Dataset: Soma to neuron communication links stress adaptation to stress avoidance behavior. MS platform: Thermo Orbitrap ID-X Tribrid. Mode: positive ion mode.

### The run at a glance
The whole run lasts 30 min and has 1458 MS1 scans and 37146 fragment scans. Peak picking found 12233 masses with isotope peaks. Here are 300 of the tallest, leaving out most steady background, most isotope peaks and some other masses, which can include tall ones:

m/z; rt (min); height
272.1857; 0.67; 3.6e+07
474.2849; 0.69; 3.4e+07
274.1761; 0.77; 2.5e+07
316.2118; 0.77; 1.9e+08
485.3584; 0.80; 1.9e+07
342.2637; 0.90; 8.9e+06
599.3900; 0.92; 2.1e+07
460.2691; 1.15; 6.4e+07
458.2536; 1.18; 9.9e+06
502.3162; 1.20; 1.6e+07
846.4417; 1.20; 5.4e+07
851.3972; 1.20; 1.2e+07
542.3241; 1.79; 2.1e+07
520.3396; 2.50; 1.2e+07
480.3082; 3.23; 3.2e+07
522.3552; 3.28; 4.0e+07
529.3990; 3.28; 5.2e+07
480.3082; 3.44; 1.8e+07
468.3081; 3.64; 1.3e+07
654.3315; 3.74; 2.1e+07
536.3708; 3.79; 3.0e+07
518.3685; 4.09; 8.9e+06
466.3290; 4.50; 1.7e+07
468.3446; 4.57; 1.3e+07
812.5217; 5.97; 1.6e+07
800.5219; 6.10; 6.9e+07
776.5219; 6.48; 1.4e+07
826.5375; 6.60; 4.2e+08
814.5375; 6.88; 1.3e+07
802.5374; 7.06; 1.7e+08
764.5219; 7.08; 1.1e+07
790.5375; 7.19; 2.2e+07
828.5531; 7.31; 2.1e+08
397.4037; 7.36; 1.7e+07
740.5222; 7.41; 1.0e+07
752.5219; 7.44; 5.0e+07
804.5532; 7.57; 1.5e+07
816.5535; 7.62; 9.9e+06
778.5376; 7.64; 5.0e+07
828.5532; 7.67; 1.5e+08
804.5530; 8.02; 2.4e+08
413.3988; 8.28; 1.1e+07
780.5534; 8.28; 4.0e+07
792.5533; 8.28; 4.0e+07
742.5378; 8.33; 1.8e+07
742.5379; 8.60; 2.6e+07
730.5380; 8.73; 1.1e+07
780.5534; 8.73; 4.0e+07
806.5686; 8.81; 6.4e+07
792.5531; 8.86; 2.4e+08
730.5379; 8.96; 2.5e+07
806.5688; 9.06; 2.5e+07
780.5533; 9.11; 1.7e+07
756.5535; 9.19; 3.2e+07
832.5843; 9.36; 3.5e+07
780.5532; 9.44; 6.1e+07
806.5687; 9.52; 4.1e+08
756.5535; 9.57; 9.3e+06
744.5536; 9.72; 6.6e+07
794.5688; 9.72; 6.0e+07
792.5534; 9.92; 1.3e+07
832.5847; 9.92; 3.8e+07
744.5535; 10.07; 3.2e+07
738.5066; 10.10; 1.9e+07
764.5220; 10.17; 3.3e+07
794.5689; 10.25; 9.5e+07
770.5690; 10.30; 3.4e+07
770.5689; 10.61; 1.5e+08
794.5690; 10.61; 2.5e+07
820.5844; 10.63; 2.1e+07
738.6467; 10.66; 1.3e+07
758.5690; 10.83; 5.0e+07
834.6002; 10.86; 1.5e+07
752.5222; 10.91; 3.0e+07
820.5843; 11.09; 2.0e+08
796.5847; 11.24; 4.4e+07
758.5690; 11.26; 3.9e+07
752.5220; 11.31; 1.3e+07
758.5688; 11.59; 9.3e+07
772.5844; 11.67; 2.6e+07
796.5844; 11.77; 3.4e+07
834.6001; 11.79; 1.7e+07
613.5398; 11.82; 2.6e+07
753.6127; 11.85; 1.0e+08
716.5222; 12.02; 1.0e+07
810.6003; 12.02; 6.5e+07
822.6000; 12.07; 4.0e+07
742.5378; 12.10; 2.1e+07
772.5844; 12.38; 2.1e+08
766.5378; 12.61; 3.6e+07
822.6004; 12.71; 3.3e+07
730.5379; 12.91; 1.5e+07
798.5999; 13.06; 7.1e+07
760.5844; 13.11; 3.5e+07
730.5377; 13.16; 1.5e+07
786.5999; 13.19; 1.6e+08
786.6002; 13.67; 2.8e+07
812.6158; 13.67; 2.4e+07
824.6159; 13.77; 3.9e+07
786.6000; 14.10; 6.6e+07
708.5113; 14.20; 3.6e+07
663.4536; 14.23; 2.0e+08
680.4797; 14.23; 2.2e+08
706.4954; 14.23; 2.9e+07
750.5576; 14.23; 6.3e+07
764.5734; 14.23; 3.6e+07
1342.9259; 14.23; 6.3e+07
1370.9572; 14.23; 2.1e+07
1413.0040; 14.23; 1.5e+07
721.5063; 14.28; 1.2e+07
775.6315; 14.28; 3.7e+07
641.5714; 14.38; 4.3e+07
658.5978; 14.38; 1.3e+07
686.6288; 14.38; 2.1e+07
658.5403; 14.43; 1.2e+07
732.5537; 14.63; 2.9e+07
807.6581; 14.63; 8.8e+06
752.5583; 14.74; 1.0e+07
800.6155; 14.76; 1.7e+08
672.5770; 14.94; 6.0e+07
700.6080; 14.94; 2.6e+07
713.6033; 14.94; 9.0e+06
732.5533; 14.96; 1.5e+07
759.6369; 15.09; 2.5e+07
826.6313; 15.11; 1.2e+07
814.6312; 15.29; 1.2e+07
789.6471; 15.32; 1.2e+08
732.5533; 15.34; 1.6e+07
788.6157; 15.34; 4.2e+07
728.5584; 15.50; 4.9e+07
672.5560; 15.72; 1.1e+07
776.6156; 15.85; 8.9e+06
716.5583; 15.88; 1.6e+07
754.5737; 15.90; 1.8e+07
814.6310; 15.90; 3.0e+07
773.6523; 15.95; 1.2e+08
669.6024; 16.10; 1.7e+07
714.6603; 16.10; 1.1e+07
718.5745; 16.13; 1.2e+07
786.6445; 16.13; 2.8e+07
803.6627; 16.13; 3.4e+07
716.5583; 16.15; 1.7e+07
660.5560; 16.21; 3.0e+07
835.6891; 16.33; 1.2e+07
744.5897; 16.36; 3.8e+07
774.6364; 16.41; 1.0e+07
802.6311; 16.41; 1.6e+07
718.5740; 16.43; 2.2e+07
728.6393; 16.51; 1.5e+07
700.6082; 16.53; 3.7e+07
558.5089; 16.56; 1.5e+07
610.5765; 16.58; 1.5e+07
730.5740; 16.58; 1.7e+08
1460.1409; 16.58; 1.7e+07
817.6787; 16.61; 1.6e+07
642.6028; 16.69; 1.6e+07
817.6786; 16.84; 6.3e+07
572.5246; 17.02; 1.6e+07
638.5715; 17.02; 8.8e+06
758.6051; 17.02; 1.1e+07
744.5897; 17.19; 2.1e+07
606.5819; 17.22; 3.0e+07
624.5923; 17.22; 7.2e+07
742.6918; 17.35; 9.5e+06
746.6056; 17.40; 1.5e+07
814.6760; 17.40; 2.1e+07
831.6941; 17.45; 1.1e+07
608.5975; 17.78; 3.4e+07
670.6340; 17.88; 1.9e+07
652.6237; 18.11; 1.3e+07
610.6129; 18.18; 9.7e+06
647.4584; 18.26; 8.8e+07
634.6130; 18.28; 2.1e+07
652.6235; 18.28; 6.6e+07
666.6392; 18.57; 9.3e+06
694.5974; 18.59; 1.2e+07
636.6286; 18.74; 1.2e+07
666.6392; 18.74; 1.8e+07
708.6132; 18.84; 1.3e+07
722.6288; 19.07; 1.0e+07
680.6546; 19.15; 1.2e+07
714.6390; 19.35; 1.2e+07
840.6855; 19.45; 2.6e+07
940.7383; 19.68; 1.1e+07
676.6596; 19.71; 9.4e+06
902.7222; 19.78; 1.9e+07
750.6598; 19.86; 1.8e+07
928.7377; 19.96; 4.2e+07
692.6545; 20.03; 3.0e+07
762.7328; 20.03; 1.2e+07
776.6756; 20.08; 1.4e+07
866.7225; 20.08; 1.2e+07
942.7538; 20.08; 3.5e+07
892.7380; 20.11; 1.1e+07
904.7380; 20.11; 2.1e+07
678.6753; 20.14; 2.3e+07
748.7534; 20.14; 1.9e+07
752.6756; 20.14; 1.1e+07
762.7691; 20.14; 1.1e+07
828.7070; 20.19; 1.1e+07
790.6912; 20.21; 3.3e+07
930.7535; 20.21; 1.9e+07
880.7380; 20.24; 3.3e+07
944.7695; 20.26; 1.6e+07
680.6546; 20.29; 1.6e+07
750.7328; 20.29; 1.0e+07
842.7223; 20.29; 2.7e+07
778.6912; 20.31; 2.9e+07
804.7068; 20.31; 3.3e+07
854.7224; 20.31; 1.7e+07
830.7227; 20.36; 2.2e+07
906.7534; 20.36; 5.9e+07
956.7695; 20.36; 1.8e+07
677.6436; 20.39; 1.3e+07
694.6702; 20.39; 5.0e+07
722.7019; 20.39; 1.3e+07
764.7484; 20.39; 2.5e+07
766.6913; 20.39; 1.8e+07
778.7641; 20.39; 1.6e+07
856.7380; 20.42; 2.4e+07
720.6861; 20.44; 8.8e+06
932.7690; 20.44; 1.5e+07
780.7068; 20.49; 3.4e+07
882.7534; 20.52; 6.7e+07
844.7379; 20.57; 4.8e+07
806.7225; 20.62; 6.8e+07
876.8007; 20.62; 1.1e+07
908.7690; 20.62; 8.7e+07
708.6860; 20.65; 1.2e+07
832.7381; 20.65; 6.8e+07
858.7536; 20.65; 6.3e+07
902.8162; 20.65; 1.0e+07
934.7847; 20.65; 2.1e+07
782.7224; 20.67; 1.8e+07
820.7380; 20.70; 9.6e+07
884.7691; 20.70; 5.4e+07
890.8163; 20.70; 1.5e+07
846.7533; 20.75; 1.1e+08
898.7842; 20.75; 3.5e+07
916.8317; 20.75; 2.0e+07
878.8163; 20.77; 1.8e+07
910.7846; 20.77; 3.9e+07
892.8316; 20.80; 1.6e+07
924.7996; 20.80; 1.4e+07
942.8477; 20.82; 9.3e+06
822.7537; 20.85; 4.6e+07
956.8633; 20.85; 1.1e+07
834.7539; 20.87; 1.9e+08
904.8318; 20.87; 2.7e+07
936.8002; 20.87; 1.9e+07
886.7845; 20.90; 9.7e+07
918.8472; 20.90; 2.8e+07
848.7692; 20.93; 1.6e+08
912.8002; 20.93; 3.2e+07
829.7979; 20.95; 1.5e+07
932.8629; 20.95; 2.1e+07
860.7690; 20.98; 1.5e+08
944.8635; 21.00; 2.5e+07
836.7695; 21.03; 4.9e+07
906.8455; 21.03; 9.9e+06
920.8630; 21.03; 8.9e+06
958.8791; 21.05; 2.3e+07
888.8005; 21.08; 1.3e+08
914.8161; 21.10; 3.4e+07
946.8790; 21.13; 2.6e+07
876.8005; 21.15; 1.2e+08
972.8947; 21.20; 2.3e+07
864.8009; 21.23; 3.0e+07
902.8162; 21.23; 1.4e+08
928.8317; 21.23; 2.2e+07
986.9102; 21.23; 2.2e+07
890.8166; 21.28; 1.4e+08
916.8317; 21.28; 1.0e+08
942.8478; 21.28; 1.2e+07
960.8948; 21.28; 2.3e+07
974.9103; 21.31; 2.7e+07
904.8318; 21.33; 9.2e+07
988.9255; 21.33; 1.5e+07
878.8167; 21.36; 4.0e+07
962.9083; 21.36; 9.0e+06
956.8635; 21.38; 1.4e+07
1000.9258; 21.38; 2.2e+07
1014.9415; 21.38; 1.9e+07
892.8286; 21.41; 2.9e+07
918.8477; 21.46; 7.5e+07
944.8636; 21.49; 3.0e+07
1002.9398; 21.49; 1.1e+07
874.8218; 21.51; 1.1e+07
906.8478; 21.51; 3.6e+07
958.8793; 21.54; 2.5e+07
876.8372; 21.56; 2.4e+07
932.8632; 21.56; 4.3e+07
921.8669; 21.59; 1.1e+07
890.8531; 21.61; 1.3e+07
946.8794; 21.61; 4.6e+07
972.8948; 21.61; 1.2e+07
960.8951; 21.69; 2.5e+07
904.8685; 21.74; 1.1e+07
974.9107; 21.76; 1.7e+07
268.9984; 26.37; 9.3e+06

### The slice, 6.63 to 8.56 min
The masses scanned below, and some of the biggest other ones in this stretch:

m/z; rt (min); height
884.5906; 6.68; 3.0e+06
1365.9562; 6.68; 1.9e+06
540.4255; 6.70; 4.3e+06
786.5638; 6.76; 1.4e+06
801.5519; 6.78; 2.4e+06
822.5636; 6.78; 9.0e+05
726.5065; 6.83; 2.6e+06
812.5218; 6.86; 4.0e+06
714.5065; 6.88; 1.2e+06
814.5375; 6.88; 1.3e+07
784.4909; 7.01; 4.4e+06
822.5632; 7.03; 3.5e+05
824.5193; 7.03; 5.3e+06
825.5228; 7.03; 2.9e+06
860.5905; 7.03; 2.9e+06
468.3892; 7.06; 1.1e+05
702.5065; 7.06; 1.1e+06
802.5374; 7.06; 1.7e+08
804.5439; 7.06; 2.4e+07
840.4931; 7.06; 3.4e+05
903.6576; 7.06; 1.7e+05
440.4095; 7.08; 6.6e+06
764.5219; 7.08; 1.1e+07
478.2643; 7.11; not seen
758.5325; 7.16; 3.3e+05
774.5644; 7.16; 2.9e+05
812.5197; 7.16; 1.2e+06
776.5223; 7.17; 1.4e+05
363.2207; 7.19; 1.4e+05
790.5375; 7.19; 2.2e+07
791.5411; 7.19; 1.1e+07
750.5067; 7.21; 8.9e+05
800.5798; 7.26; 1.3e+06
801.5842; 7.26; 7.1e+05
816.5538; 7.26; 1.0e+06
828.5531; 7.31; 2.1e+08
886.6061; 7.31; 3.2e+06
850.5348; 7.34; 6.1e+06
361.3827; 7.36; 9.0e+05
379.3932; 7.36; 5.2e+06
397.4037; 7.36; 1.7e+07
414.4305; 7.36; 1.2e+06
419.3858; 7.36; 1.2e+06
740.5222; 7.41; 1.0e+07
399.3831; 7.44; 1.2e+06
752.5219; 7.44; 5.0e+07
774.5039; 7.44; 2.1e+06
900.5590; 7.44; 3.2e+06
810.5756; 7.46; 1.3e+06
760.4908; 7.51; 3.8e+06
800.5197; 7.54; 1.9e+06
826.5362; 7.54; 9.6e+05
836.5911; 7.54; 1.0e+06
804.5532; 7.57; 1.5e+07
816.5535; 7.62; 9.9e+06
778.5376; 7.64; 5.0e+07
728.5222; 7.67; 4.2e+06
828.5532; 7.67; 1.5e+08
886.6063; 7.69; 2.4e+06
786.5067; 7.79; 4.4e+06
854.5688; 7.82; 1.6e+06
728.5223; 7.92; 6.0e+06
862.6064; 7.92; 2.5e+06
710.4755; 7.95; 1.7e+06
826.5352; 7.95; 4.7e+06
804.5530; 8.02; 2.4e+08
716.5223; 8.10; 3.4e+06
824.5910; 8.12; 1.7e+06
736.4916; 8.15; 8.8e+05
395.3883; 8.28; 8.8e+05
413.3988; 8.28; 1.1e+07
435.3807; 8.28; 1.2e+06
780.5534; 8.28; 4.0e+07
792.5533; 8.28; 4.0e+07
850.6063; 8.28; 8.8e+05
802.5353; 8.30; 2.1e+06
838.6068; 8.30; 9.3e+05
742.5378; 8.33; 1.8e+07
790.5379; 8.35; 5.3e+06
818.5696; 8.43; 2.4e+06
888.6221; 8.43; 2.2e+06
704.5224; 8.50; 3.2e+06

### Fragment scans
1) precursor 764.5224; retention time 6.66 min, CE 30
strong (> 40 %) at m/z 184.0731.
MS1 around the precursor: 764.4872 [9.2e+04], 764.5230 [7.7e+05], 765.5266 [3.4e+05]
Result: Tentative composition C43H75NO8P+.
Fragment ions:
  184.0731 = C5H15NO4P+

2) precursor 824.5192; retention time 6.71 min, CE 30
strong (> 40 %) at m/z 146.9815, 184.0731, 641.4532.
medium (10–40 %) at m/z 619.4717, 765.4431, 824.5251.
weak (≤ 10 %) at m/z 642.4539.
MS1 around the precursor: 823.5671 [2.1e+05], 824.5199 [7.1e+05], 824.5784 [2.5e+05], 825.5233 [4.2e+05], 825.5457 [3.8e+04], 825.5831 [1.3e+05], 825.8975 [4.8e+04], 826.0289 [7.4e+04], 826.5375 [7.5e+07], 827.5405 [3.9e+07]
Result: Ion formula C46H76NNaO8P+; adduct and structure open. Estimated probability 0.99. Class: Glycerophospholipids.
Fragment ions:
  146.9815 = C2H5NaO4P+
  619.4717 = C41H63O4+
  765.4431 = C43H67NaO8P+ (loss of C3H9N)
  824.5251 = C46H76NNaO8P+ (precursor)

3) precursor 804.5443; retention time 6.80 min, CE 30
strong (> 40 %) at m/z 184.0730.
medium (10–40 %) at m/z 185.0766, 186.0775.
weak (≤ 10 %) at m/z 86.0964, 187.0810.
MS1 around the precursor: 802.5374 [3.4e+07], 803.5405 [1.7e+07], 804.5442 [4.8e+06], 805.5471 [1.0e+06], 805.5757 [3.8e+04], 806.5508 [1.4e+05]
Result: Ion formula C46H77NO8P+; adduct and structure open. Estimated probability 0.95. Class: Glycerophospholipids. What was isolated is the M+2 isotope of that ion.

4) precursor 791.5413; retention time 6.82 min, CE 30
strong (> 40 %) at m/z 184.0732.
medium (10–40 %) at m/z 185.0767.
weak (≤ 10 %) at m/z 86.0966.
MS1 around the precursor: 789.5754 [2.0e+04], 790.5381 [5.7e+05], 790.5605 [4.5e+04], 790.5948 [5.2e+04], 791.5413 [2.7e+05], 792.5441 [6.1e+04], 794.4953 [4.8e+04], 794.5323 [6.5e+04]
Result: Ion formula C45H77NO8P+; adduct and structure open. Estimated probability 0.96. Class: Glycerophospholipids. What was isolated is the M+1 isotope of that ion.

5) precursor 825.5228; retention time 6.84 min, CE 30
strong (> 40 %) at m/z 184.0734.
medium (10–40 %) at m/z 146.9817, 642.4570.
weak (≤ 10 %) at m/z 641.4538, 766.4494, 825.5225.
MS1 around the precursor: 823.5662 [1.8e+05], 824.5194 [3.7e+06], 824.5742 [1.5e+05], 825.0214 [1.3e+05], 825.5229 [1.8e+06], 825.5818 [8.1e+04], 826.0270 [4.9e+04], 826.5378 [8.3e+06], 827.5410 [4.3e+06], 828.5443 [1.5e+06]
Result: Tentative composition C46H76NNaO8P+. Estimated probability 0.82. Class: Glycerophospholipids. What was isolated is the M+1 isotope of that ion.

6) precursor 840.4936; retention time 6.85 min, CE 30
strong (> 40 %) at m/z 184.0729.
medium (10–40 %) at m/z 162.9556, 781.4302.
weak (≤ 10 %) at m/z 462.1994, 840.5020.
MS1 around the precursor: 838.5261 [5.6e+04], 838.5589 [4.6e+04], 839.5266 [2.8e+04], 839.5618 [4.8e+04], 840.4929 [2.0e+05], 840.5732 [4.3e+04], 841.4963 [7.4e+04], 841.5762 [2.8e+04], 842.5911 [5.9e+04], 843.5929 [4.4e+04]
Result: Elutes with scan 2, and the two masses fit one molecule, C46H76NO8P, as [M+Na]+ there and [M+K]+ here. So this ion is probably C46H76KNO8P+.
Fragment ions:
  162.9556 = C2H5KO4P+
  840.5020 = C46H76KNO8P+ (precursor)

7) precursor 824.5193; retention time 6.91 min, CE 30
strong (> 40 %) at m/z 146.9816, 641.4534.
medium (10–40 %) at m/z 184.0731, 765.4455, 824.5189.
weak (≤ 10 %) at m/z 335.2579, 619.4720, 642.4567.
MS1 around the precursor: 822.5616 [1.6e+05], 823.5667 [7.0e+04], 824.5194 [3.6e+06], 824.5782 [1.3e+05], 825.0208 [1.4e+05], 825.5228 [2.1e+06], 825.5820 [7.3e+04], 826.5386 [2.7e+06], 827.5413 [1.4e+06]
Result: C46H76NNaO8P+; most likely C46H76NO8P as [M+Na]+. No structure assigned. Estimated probability 0.99. Class: Glycerophospholipids.
Fragment ions:
  146.9816 = C2H5NaO4P+
  335.2579 = C21H35O3+
  619.4720 = C41H63O4+
  765.4455 = C43H67NaO8P+ (loss of C3H9N)
  824.5189 = C46H76NNaO8P+ (precursor)

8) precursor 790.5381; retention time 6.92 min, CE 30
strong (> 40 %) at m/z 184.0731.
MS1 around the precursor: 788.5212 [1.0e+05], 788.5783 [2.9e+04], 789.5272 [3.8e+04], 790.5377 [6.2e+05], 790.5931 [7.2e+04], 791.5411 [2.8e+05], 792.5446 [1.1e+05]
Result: Tentative composition C45H77NO8P+.
Fragment ions:
  184.0731 = C5H15NO4P+

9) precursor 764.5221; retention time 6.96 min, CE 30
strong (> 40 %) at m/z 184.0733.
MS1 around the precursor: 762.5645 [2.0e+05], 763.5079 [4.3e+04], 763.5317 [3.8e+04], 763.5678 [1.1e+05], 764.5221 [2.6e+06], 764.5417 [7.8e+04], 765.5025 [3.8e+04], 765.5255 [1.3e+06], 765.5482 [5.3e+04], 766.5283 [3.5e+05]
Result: Tentative composition C43H75NO8P+.
Fragment ions:
  184.0733 = C5H15NO4P+

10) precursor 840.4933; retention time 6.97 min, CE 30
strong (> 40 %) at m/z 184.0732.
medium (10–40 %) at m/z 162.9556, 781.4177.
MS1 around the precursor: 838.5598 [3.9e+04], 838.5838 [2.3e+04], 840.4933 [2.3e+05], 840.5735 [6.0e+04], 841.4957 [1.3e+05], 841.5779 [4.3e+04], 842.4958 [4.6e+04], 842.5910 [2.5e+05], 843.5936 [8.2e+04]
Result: Comes out with scan 7, and the two masses fit one molecule, C46H76NO8P, as [M+Na]+ there and [M+K]+ here. So this ion is probably C46H76KNO8P+.
Fragment ions:
  162.9556 = C2H5KO4P+
  781.4177 = C43H67KO8P+ (loss of C3H9N)

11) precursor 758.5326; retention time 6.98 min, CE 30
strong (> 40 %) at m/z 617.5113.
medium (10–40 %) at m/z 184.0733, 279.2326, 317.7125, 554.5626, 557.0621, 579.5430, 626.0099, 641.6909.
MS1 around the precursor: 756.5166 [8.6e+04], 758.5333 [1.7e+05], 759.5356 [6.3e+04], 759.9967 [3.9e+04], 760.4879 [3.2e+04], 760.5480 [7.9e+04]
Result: Ion formula C41H77NO9P+; adduct and structure open. Estimated probability 0.99. Class: Glycerophospholipids.
Fragment ions:
  184.0733 = C5H15NO4P+
  617.5113 = C39H69O5+ (loss of C2H8NO4P)

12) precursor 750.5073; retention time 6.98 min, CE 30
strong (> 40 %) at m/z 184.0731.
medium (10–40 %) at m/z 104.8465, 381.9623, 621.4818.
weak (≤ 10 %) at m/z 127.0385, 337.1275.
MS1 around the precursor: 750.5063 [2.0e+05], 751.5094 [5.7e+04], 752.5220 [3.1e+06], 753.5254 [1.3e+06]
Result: Level 3: PC 34:6 | C42H72NO8P | [M+H]+. Sum composition; the individual chains are not resolved.
Fragment ions:
  127.0385 = C6H7O3+
  184.0731 = C5H15NO4P+

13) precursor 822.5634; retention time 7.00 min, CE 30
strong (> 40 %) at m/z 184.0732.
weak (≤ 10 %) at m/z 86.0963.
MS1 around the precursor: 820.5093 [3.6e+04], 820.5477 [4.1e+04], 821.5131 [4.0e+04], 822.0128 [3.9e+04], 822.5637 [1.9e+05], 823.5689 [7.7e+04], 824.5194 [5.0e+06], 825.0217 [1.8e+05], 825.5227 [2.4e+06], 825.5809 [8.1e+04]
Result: Tentative composition C44H82NNaO9P+. This ion alone may not settle the call. Estimated probability 0.79.
Fragment ions:
  86.0963 = C5H12N+

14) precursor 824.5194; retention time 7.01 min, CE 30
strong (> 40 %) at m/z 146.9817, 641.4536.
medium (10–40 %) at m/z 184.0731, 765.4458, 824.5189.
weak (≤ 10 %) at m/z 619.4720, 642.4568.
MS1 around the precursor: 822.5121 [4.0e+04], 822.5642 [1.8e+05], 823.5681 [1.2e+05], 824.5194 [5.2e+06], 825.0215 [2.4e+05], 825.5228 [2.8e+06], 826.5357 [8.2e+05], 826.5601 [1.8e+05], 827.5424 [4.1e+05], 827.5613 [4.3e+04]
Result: C46H76NNaO8P+; most likely C46H76NO8P as [M+Na]+. No structure assigned. Estimated probability 0.99. Class: Glycerophospholipids.
Fragment ions:
  146.9817 = C2H5NaO4P+
  619.4720 = C41H63O4+
  765.4458 = C43H67NaO8P+ (loss of C3H9N)
  824.5189 = C46H76NNaO8P+ (precursor)

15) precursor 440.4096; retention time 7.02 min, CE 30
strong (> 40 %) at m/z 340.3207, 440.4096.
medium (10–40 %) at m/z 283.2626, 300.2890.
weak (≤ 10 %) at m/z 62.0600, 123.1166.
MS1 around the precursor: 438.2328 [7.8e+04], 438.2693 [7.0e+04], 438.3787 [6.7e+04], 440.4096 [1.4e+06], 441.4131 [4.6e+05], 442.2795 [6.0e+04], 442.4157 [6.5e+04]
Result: C27H54NO3+; most likely C27H53NO3 as [M+H]+. No structure assigned. Estimated probability 0.96. Class: Fatty Acyls.
Fragment ions:
  62.0600 = C2H8NO+
  123.1166 = C9H15+
  283.2626 = C18H35O2+ (loss of C9H19NO)
  300.2890 = C18H38NO2+ (loss of C9H16O)
  340.3207 = C21H42NO2+ (loss of C6H12O)
  440.4096 = C27H54NO3+ (precursor)
Ranked candidates for C27H53NO3 [M+H]+:
  CCCCCCCCCCCCCCCC(=O)OCCN1C(C)(C)CC(O)CC1(C)C (in silico), p=0.20
  something else, p=0.80

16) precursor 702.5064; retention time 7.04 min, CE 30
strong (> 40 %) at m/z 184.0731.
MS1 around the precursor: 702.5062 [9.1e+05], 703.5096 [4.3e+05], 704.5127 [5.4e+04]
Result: C38H73NO8P+; most likely C38H72NO8P as [M+H]+. No structure assigned. Estimated probability 0.99. Class: Glycerophospholipids.
Fragment ions:
  184.0731 = C5H15NO4P+

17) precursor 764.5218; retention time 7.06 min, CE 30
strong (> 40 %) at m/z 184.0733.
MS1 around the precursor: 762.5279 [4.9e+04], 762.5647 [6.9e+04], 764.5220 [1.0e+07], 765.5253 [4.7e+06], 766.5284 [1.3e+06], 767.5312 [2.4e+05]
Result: Tentative composition C43H75NO8P+.
Fragment ions:
  184.0733 = C5H15NO4P+

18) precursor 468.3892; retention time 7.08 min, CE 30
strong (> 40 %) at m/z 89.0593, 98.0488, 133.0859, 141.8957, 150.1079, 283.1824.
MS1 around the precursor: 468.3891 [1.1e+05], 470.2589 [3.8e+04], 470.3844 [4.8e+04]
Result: Tentative composition C24H54NO7+. A better scan would help confirm this. Some main peaks are unassigned, so the spectrum may be mixed.

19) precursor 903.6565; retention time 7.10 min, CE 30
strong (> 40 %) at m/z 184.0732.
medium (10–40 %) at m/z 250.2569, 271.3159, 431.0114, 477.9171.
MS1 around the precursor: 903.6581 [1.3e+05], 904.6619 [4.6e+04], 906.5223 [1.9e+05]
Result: Tentative composition C52H92N2O8P+. A better scan would help confirm this.

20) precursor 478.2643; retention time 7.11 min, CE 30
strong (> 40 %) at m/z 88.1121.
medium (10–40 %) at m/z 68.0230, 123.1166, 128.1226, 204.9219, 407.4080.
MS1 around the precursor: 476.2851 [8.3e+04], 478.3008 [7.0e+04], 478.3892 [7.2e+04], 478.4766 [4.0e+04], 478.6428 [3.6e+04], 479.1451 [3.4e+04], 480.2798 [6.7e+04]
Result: Low-mass fragments fit 123.1166 C9H15+, 88.1121 C5H14N+.

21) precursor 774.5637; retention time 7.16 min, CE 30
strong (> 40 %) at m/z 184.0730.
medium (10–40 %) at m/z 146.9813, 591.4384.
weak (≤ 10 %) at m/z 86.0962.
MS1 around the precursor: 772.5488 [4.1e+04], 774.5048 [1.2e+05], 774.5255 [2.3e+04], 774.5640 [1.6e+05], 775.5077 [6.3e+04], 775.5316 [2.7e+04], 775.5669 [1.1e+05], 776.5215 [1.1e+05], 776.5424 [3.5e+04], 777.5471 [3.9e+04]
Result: C42H81NO9P+; most likely C42H80NO9P as [M+H]+. No structure assigned. Estimated probability 0.91. Class: Glycerophospholipids.
Fragment ions:
  86.0962 = C5H12N+
  184.0730 = C5H15NO4P+
  591.4384 = C32H64O7P+ (loss of C10H17NO2)

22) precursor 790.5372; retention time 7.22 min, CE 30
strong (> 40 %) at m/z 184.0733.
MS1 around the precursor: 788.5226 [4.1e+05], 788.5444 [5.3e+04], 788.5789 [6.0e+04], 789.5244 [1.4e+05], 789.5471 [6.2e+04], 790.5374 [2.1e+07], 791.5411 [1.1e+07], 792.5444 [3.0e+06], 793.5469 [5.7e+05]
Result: Tentative composition C45H77NO8P+.
Fragment ions:
  184.0733 = C5H15NO4P+

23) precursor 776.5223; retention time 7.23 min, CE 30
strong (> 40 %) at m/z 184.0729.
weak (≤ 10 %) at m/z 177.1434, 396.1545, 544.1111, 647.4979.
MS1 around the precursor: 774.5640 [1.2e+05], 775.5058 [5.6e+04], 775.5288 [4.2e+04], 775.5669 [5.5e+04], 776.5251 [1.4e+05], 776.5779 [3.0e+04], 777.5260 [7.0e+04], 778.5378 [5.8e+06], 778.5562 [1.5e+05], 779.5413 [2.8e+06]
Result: Lipid: PC 36:7 (C44H74NO8P, [M+H]+).
Fragment ions:
  184.0729 = C5H15NO4P+

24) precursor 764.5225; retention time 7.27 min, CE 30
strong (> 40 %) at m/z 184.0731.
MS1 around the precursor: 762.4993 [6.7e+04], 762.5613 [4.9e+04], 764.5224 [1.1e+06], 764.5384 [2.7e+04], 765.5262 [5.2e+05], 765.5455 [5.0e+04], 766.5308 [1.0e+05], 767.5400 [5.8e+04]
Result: Tentative composition C43H75NO8P+.
Fragment ions:
  184.0731 = C5H15NO4P+

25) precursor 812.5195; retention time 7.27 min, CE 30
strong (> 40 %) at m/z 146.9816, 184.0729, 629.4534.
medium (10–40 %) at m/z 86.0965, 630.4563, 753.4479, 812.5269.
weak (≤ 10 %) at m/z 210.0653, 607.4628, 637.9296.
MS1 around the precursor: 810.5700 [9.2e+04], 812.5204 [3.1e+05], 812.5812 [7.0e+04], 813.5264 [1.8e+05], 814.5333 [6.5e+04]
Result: Appears at about the same time as scan 21, and together they fit one molecule, C42H80NO9P, as [M+H]+ there and [M+K]+ here. From this scan alone: Ion formula C45H76NNaO8P+; adduct and structure open. Estimated probability 0.98. Class: Glycerophospholipids.
Fragment ions:
  86.0965 = C5H12N+
  146.9816 = C2H5NaO4P+
  812.5269 = C45H76NNaO8P+ (precursor)

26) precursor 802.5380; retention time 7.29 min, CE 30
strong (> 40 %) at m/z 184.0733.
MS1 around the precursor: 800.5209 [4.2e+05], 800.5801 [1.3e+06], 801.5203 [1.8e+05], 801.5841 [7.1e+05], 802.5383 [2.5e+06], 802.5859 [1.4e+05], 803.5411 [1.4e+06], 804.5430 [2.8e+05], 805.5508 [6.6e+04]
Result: This mass peaks at the same time as that of scan 7, and together they fit one molecule, C46H76NO8P, as [M+Na]+ there and [M+H]+ here. The ion is then C46H77NO8P+.
Fragment ions:
  184.0733 = C5H15NO4P+

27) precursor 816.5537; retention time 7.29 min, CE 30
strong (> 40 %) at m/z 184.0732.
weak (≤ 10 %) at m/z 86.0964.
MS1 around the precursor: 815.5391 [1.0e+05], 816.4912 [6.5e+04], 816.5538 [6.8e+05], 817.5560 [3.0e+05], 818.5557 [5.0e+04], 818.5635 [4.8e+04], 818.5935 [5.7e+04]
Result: Tentative composition C47H79NO8P+.
Fragment ions:
  86.0964 = C5H12N+
  184.0732 = C5H15NO4P+

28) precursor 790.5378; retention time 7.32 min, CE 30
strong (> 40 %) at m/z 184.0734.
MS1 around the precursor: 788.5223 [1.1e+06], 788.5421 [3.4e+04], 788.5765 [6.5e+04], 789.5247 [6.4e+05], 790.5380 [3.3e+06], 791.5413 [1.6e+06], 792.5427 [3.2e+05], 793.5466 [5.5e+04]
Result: Tentative composition C45H77NO8P+.
Fragment ions:
  184.0734 = C5H15NO4P+

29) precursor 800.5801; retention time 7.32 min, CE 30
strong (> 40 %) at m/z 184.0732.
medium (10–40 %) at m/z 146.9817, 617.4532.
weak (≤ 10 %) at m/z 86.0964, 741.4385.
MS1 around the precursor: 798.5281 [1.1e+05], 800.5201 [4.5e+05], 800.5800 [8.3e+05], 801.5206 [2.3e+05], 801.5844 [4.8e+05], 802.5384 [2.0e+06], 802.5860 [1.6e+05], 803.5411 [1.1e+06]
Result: C44H83NO9P+; most likely C44H82NO9P as [M+H]+. No structure assigned. Estimated probability 0.74. Class: Glycerophospholipids.
Fragment ions:
  86.0964 = C5H12N+
  184.0732 = C5H15NO4P+
  617.4532 = C34H66O7P+ (loss of C10H17NO2)

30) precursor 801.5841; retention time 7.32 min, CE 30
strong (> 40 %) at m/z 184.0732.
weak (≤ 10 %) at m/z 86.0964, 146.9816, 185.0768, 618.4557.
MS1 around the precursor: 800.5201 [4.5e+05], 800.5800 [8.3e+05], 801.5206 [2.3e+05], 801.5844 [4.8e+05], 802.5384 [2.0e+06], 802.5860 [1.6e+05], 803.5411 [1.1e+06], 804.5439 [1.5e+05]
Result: Likely the lipid PC 36:3;O (C44H82NO9P, [M+H]+). What was isolated is the M+1 isotope of that ion. Estimated probability 0.81.

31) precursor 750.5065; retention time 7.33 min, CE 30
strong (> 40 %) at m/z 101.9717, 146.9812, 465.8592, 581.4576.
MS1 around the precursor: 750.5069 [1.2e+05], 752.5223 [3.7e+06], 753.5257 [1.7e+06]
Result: Tentative composition C42H73NO8P+. A better scan would help confirm this.

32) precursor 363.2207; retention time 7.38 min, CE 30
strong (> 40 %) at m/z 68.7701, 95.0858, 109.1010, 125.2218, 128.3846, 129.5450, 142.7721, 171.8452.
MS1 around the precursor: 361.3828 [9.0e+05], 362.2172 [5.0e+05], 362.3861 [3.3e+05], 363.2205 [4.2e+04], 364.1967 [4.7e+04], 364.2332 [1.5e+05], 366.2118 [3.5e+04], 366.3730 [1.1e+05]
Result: Tentative composition C17H32NO7+. What was isolated is the M+1 isotope of that ion.

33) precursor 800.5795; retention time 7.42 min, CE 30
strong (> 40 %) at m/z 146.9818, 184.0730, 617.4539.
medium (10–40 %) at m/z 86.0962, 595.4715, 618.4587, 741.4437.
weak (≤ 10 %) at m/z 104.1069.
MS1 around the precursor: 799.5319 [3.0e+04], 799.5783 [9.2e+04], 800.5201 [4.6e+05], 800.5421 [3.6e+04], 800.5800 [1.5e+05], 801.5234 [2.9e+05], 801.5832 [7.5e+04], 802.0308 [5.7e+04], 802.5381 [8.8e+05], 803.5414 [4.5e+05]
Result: C44H83NO9P+; most likely C44H82NO9P as [M+H]+. No structure assigned. Estimated probability 0.72. Class: Glycerophospholipids. The spectrum may be mixed.
Fragment ions:
  86.0962 = C5H12N+
  104.1069 = C5H14NO+
  184.0730 = C5H15NO4P+
  595.4715 = C35H66NO4P+•
  617.4539 = C34H66O7P+ (loss of C10H17NO2)

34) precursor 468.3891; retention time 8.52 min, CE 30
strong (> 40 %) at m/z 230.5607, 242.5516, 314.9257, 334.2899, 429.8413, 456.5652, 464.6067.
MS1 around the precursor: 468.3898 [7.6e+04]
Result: Tentative composition C24H54NO7+. A better scan would help confirm this. Some main peaks are unassigned, so the spectrum may be mixed.

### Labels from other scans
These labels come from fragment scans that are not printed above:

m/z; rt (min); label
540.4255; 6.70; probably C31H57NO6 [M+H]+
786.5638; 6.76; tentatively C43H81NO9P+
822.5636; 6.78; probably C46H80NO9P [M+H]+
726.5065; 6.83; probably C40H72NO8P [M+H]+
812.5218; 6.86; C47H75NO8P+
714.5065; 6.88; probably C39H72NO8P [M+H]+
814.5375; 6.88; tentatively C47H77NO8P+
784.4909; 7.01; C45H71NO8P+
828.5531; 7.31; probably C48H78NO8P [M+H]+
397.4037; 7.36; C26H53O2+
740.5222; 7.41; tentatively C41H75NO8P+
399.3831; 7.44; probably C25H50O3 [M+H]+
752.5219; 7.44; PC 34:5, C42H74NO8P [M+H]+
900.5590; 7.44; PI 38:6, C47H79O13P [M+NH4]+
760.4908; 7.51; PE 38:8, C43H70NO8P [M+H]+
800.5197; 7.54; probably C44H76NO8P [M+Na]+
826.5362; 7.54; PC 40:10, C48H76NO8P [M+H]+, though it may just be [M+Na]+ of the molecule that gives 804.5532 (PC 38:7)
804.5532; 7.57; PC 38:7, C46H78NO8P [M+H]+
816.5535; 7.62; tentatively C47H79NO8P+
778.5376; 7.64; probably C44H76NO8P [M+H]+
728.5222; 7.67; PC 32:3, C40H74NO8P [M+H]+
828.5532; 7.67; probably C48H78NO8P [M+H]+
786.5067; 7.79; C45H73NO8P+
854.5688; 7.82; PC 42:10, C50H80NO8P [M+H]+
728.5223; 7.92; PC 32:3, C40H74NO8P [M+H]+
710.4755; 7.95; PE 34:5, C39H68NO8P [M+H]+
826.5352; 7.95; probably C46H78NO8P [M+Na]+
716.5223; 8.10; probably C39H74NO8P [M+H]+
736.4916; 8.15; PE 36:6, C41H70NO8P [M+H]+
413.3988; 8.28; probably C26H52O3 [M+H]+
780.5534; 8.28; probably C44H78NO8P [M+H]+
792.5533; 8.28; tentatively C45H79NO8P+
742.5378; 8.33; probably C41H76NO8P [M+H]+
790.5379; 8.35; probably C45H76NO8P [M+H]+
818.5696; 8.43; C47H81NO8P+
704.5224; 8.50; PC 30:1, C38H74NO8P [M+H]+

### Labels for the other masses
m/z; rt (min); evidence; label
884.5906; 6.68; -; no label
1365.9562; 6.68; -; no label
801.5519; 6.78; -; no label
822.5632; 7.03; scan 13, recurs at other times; tentatively C44H82NNaO9P+ (perhaps background, or a peak's tail)
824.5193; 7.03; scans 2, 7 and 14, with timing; probably [M+Na]+ of the molecule that gives 802.5374 (C46H76NO8P)
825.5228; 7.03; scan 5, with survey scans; probably an isotope peak of 824.5193
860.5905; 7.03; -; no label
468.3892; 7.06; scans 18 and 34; tentatively C24H54NO7+ (the spectrum may be mixed)
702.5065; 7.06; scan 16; probably C38H72NO8P [M+H]+
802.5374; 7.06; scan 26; probably C46H76NO8P [M+H]+
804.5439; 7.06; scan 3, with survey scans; probably an isotope peak of 802.5374
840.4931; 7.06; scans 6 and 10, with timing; probably [M+K]+ of the molecule that gives 802.5374 (C46H76NO8P)
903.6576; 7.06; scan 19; tentatively C52H92N2O8P+
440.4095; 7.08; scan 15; probably C27H53NO3 [M+H]+
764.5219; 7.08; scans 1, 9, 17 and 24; tentatively C43H75NO8P+
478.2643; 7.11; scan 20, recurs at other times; no label (perhaps background, or a peak's tail)
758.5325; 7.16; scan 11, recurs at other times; C41H77NO9P+ (perhaps background, or a peak's tail)
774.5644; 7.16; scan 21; probably C42H80NO9P [M+H]+
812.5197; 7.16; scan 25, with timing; C45H76NNaO8P+, though it may just be [M+K]+ of the molecule that gives 774.5644 (C42H80NO9P)
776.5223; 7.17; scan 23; PC 36:7, C44H74NO8P [M+H]+
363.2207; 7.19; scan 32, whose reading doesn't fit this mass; no label
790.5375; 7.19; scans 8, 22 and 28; tentatively C45H77NO8P+
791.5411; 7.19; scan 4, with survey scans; probably an isotope peak of 790.5375
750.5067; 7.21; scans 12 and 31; PC 34:6, C42H72NO8P [M+H]+
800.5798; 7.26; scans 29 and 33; probably C44H82NO9P [M+H]+
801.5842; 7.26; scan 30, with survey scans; probably an isotope peak of 800.5798
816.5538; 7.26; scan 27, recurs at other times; tentatively C47H79NO8P+ (perhaps background, or a peak's tail)
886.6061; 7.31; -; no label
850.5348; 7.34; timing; probably [M+Na]+ of the molecule that gives 828.5531 (C48H78NO8P)
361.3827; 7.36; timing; probably [M+H-2H2O]+ of the molecule that gives 397.4037 (C26H52O2)
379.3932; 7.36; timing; probably [M+H-H2O]+ of the molecule that gives 397.4037 (C26H52O2)
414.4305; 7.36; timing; probably [M+NH4]+ of the molecule that gives 397.4037 (C26H52O2)
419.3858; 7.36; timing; probably [M+Na]+ of the molecule that gives 397.4037 (C26H52O2)
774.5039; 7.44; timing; probably [M+Na]+ of the molecule that gives 752.5219 (PC 34:5)
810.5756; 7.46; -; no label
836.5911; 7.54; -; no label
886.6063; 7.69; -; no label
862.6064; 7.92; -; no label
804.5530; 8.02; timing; probably [M+H]+ of the molecule that gives 826.5352 (C46H78NO8P)
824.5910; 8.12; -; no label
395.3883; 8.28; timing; probably [M+H-H2O]+ of the molecule that gives 413.3988 (C26H52O3)
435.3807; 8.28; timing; probably [M+Na]+ of the molecule that gives 413.3988 (C26H52O3)
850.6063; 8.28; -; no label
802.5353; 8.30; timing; probably [M+Na]+ of the molecule that gives 780.5534 (C44H78NO8P)
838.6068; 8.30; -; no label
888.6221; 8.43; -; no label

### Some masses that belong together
- At 7.06 min, 3 masses probably come from one molecule, C46H76NO8P: 802.5374 [M+H]+, 824.5193 [M+Na]+ and 840.4931 [M+K]+.
- At 7.31 min, 2 masses probably come from one molecule, C48H78NO8P: 828.5531 [M+H]+ and 850.5348 [M+Na]+.
- At 7.36 min, 5 masses probably come from one molecule, C26H52O2: 397.4037 [M+H]+, 419.3858 [M+Na]+, 414.4305 [M+NH4]+, 379.3932 [M+H-H2O]+ and 361.3827 [M+H-2H2O]+.
- At 7.44 min, 2 masses probably come from one molecule, PC 34:5 (C42H74NO8P): 752.5219 [M+H]+ and 774.5039 [M+Na]+.
- At 7.95 min, 2 masses probably come from one molecule, C46H78NO8P: 826.5352 [M+Na]+ and 804.5530 [M+H]+.
- At 8.28 min, 2 masses probably come from one molecule, C44H78NO8P: 780.5534 [M+H]+ and 802.5353 [M+Na]+.
- At 8.28 min, 3 masses probably come from one molecule, C26H52O3: 413.3988 [M+H]+, 435.3807 [M+Na]+ and 395.3883 [M+H-H2O]+.